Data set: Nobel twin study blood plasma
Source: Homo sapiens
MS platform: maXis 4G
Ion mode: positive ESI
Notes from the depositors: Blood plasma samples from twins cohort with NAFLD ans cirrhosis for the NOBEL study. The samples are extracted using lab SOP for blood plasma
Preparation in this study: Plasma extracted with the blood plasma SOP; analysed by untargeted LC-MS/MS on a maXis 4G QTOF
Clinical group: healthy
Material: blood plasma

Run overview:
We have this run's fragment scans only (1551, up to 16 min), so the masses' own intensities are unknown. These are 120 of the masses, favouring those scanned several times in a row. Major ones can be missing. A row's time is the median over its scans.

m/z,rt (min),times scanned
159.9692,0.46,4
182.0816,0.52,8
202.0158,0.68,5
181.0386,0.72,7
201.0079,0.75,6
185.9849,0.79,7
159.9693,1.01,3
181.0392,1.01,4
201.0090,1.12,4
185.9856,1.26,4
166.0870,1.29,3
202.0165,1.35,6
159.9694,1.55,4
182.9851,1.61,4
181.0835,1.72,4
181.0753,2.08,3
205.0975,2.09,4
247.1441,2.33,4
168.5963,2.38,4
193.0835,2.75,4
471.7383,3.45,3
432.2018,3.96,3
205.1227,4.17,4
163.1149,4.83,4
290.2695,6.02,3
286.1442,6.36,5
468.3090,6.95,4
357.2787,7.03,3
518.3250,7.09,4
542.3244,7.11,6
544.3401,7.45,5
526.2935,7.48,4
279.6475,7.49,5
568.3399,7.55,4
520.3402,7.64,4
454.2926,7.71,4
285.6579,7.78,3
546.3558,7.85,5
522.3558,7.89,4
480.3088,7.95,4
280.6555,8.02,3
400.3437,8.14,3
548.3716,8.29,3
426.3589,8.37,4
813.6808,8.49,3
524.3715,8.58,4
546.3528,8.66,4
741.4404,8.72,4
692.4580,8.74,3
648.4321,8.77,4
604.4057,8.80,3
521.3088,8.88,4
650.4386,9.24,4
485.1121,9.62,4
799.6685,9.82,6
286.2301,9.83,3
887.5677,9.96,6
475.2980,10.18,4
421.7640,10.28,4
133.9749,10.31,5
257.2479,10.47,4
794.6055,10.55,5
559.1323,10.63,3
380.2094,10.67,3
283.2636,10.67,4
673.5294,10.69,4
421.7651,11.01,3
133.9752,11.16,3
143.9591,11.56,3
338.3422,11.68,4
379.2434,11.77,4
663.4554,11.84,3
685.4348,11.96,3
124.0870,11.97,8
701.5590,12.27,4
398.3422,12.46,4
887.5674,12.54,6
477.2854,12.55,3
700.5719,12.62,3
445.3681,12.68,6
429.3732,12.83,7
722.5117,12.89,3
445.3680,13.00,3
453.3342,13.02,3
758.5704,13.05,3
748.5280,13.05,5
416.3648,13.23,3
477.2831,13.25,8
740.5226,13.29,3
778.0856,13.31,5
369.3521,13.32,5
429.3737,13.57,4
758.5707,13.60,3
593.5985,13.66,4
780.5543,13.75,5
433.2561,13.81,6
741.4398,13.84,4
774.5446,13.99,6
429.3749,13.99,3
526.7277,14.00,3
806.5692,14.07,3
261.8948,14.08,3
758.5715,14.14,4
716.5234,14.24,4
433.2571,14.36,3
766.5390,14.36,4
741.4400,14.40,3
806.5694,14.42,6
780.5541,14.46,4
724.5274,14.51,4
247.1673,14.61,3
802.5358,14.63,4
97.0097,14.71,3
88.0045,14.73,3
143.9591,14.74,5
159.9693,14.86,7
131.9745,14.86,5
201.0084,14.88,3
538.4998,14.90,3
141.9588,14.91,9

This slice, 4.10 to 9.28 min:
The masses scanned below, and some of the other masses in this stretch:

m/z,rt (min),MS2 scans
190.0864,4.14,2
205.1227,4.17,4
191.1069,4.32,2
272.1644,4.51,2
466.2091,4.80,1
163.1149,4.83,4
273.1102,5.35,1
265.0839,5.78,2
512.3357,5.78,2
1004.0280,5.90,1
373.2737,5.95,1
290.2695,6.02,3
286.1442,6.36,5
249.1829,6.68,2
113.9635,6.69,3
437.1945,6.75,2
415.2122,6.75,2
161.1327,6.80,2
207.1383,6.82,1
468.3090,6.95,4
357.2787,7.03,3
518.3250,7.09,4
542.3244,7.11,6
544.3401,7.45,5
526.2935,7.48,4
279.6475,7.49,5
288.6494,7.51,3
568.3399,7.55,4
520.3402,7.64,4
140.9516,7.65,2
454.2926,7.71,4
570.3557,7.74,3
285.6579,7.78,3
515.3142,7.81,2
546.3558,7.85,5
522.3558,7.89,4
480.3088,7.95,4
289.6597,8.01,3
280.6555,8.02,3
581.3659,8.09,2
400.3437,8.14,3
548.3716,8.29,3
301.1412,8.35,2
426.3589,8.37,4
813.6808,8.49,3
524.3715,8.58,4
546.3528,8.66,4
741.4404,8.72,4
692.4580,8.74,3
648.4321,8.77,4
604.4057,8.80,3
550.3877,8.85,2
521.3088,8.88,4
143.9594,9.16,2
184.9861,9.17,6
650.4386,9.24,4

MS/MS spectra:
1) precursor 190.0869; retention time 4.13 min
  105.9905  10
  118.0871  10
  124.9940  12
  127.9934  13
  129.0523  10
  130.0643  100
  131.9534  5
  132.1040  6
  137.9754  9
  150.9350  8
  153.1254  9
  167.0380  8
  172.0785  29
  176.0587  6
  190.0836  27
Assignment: Ion C11H12NO2+, likely [M+H]+ of C11H11NO2; structure open. (p = 0.91).
Peak formulas, by exact mass:
- m/z 130.0643 C9H8N+ (C2H4O2 lost)
Possible structures for C11H11NO2 [M+H]+ (probability):
- Indole-3-propionic acid, O=C(O)CCc1c[nH]c2ccccc12: 0.39
- not listed: 0.61

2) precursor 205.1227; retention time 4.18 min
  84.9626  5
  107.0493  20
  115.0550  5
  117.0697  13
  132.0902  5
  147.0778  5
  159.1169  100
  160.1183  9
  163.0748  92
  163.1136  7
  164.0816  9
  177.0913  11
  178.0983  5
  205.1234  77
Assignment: Tentatively 2-Hydroxyibuprofen, CC(C(=O)O)c1ccc(CC(C)(C)O)cc1 (C13H18O3, [M+H-H2O]+). (p = 0.67). Class: Phenylpropanoic acids.
Peak formulas, by exact mass:
- m/z 205.1234 precursor
- m/z 177.0913 C11H13O2+ (C2H4 lost)
- m/z 163.0748 C10H11O2+ (C3H6 lost)
- m/z 159.1169 C12H15+ (CH2O2 lost)
- m/z 117.0697 C9H9+ (C4H8O2 lost)
- m/z 115.0550 C9H7+ (C4H10O2 lost)
- m/z 107.0493 C7H7O+ (C6H10O lost)
Possible structures for C13H18O3 [M+H-H2O]+ (probability):
- 2-Hydroxyibuprofen, CC(C(=O)O)c1ccc(CC(C)(C)O)cc1: 0.67
- 1-Hydroxyibuprofen, CC(C(=O)O)c1ccc(C(O)C(C)C)cc1: 0.03
- not listed: 0.30

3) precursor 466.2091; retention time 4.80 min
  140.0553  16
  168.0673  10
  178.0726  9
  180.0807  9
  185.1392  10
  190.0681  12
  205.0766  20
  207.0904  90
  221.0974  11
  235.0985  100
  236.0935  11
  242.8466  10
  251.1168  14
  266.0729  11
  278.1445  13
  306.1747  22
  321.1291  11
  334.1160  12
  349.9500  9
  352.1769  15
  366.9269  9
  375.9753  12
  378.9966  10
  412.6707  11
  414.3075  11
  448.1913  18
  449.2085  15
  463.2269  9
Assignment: Best ion formula, uncertain: C25H24N9O+. (p = 0.58).
Peak formulas, by exact mass:
- m/z 449.2085 C25H23N9+•
- m/z 352.1769 C17H20N8O+•
- m/z 334.1160 C15H12N9O+
- m/z 236.0935 C13H10N5+
- m/z 235.0985 C14H11N4+
- m/z 205.0766 C14H9N2+
- m/z 180.0807 C13H10N+
- m/z 178.0726 C7H8N5O+
- m/z 168.0673 C11H8N2+•
Possible structures for C25H23N9O [M+H]+ (probability):
- CC(C)(C)Cc1nc2c(C#N)n[nH]c(=O)c2n1Cc1ccc(-c2ccccc2-c2nn[nH]n2)cc1: 0.21
- CC(C)(C)Cc1nc2c(C#N)n[nH]c(=O)c2n1Cc1ccccc1-c1ccccc1-c1nn[nH]n1: 0.09
- not listed: 0.70

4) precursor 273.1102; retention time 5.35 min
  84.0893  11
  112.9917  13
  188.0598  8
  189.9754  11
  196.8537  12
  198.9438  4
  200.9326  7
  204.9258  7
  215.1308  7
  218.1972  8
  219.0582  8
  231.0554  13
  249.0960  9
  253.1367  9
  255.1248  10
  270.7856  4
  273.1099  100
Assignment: Best ion formula, uncertain: C14H18NaO4+. This ion alone may not settle the call.

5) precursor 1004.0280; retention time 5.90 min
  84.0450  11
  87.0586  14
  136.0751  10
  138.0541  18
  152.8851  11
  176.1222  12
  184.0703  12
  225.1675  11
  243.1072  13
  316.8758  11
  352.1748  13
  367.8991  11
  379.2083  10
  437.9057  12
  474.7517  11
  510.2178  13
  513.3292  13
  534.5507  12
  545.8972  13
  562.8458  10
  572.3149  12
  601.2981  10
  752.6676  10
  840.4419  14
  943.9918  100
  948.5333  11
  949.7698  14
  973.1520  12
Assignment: No formula scored well. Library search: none.

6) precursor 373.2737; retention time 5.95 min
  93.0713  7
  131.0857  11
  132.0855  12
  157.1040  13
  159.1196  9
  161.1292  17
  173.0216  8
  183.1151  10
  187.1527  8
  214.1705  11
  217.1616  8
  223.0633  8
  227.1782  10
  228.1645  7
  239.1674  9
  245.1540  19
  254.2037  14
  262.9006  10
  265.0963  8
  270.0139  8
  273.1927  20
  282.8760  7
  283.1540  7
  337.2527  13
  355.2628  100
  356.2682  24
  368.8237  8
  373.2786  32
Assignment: The ion is C24H37O3+. (p = 1.00). Class: Steroids and steroid derivatives.
Peak formulas, by exact mass:
- m/z 355.2628 C24H35O2+ (H2O lost)
- m/z 337.2527 C24H33O+ (2 H2O lost)
- m/z 254.2037 C19H26+•
- m/z 245.1540 C16H21O2+
- m/z 227.1782 C17H23+
- m/z 214.1705 C16H22+•
- m/z 131.0857 C10H11+

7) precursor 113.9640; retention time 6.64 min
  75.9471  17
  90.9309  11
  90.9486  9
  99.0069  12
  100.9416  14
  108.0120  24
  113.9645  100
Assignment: Reads as iron adduct ion (FeC2H4NO+). A better scan would help confirm this. (p = 0.95)

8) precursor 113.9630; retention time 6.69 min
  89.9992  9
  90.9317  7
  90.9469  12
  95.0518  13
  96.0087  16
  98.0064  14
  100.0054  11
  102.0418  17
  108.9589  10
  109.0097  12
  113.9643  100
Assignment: Reads as iron adduct ion (FeC2H4NO+). A better scan would help confirm this. (p = 0.95)

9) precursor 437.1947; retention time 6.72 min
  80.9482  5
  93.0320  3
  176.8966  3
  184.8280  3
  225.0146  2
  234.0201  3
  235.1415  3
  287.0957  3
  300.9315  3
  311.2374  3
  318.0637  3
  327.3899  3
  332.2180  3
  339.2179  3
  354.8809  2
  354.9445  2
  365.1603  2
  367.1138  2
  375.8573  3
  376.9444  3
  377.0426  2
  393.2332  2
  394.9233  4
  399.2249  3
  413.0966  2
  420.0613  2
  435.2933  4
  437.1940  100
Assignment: Best ion formula, uncertain: C24H30NaO6+. A better scan would help confirm this.

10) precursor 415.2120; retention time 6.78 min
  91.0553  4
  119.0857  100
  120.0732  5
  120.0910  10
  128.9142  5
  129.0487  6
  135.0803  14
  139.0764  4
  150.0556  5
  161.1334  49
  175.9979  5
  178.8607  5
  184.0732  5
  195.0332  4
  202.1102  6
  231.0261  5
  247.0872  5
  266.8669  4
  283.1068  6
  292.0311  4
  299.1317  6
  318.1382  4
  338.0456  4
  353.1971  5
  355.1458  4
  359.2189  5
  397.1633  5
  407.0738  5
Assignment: Ion C24H31O6+, likely [M+H]+ of C24H30O6; structure open. (p = 0.77).
Peak formulas, by exact mass:
- m/z 161.1334 C12H17+
- m/z 135.0803 C9H11O+
- m/z 119.0857 C9H11+

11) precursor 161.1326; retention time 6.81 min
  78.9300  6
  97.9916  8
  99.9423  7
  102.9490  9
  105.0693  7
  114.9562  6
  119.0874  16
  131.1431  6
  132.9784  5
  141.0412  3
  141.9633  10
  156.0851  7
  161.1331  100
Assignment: The ion is C12H17+. A better scan would help confirm this.

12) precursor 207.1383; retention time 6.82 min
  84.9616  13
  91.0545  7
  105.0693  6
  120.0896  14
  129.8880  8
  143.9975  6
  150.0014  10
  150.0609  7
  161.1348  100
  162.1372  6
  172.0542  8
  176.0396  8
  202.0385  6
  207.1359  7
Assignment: The ion is C13H19O2+.

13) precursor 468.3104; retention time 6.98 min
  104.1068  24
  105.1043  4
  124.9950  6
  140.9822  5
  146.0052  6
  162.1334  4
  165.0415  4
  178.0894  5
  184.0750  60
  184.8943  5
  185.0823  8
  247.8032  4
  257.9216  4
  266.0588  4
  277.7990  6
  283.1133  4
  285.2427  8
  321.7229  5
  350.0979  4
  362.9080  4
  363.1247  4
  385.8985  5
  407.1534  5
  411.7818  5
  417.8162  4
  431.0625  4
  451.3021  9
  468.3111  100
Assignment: Best ion formula, uncertain: C22H47NO7P+. (p = 0.68). Class: Glycerophospholipids.
Peak formulas, by exact mass:
- m/z 468.3111 precursor
- m/z 285.2427 C17H33O3+
- m/z 184.0750 C12H10NO+
- m/z 104.1068 C5H14NO+

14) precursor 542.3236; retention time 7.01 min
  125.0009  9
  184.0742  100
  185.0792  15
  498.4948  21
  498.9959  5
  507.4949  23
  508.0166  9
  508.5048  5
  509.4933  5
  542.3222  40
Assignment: A weak lead: LPC 20:5, C28H48NO7P, [M+H]+. (p = 0.58).
Peak formulas, by exact mass:
- m/z 542.3222 precursor
- m/z 184.0742 C5H15NO4P+

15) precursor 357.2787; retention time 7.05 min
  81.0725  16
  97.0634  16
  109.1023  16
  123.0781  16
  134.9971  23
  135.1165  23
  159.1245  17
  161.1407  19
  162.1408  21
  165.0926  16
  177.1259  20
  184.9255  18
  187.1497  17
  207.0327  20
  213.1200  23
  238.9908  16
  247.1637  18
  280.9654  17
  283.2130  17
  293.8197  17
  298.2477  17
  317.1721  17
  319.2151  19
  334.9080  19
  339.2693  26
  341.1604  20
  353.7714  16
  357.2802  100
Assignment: Best ion formula, uncertain: C24H37O2+. Much of the strong signal is not assigned to this ion.

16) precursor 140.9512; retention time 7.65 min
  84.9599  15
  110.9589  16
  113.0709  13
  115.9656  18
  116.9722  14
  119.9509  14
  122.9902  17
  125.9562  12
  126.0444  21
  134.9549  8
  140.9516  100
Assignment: Reads as inorganic or metal-containing ion. (p = 0.65)

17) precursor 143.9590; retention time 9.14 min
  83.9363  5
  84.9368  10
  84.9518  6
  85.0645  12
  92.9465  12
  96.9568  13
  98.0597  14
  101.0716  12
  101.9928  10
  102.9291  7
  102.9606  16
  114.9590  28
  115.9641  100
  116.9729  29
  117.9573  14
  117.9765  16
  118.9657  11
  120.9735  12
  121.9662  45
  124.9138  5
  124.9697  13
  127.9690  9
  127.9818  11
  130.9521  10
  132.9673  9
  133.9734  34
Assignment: Reads as inorganic or metal-containing ion. (p = 0.65)

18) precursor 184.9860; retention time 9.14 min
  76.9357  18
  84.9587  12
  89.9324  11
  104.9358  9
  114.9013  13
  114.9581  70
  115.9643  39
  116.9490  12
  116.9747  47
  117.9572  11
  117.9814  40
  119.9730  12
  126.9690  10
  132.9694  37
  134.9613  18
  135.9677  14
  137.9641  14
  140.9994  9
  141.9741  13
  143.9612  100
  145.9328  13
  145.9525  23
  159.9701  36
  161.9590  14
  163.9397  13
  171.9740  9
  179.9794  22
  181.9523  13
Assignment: Reads as inorganic or metal-containing ion. (p = 0.65)

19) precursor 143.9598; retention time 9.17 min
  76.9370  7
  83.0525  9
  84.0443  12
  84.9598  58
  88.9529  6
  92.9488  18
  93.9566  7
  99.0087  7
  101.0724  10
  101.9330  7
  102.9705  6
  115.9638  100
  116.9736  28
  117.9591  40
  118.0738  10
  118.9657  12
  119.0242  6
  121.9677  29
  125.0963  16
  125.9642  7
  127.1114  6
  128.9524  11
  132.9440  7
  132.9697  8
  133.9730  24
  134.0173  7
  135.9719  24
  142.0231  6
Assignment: Reads as inorganic or metal-containing ion. (p = 0.65)

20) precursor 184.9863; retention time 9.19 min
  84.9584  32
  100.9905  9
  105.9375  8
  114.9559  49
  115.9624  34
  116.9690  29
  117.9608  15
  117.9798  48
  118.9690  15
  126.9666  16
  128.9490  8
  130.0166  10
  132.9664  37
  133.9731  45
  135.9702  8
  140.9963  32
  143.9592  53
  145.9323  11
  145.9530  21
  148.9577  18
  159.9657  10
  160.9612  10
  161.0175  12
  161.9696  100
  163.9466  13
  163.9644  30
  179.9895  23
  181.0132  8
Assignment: Reads as inorganic or metal-containing ion. (p = 0.65)

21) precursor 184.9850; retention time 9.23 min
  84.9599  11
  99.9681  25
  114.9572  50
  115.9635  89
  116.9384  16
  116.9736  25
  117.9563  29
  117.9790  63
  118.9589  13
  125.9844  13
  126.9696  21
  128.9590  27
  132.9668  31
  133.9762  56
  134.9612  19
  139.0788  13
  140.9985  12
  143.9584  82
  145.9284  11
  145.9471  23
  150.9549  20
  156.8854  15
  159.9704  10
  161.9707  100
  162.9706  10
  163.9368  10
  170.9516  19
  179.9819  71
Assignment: Reads as inorganic or metal-containing ion. (p = 0.65)

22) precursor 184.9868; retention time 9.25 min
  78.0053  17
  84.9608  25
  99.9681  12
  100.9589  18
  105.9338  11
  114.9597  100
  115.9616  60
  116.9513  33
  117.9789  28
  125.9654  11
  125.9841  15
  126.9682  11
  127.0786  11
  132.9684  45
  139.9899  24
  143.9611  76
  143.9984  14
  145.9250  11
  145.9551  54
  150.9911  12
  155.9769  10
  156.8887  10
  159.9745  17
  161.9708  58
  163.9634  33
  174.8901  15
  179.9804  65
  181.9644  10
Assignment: Reads as inorganic or metal-containing ion. (p = 0.80)

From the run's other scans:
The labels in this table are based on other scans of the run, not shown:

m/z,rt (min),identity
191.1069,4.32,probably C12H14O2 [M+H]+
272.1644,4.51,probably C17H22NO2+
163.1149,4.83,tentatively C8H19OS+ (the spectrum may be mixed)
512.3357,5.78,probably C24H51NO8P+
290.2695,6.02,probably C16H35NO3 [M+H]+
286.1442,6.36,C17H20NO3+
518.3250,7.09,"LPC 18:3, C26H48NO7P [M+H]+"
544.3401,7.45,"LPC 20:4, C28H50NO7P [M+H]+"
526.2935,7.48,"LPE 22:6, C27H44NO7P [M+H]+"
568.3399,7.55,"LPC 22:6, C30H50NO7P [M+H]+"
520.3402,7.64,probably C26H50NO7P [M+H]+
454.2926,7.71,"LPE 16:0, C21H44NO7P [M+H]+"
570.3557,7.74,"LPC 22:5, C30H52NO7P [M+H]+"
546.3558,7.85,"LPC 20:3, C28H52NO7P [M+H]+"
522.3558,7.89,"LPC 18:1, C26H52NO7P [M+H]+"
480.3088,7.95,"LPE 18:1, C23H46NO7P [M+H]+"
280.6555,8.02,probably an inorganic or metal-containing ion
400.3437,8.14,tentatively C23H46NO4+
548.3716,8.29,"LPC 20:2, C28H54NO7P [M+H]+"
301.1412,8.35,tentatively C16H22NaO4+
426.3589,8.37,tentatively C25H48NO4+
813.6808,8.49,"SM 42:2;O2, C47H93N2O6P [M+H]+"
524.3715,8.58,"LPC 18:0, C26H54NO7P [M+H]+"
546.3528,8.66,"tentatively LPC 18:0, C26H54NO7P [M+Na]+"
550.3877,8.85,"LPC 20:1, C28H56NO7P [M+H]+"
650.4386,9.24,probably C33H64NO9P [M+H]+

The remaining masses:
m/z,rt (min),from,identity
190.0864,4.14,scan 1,probably C11H11NO2 [M+H]+
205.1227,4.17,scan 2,"tentatively 2-Hydroxyibuprofen, C13H18O3 [M+H-H2O]+"
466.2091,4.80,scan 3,tentatively C25H24N9O+
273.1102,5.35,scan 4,tentatively C14H18NaO4+
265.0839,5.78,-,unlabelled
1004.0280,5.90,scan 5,unlabelled
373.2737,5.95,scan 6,C24H37O3+
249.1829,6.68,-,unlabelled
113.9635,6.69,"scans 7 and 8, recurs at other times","probably an iron adduct ion (perhaps background, or a peak's tail)"
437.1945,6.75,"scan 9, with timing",probably [M+Na]+ of the molecule that gives 415.2122 (C24H30O6)
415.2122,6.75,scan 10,probably C24H30O6 [M+H]+
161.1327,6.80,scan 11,probably C12H17+
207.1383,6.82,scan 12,probably C13H19O2+
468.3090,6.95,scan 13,tentatively C22H47NO7P+
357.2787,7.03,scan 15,tentatively C24H37O2+ (the spectrum may be mixed)
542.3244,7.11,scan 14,"tentatively LPC 20:5, C28H48NO7P [M+H]+"
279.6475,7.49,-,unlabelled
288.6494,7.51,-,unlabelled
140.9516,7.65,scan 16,probably an inorganic or metal-containing ion
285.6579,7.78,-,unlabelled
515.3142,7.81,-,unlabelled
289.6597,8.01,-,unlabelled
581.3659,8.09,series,"likely a PEG-type polymer or detergent, in a series 44.026 Da apart in neutral mass"
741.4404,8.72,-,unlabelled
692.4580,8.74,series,"likely a PEG-type polymer or detergent, in a series 44.026 Da apart in neutral mass"
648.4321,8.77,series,"likely a PEG-type polymer or detergent, in a series 44.026 Da apart in neutral mass"
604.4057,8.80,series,"likely a PEG-type polymer or detergent, in a series 44.026 Da apart in neutral mass"
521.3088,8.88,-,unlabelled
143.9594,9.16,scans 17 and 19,probably an inorganic or metal-containing ion
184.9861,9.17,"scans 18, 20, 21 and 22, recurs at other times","probably an inorganic or metal-containing ion (perhaps background, or a peak's tail)"

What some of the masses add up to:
- At 6.75 min, 2 masses probably come from one molecule, C24H30O6: 415.2122 [M+H]+ and 437.1945 [M+Na]+.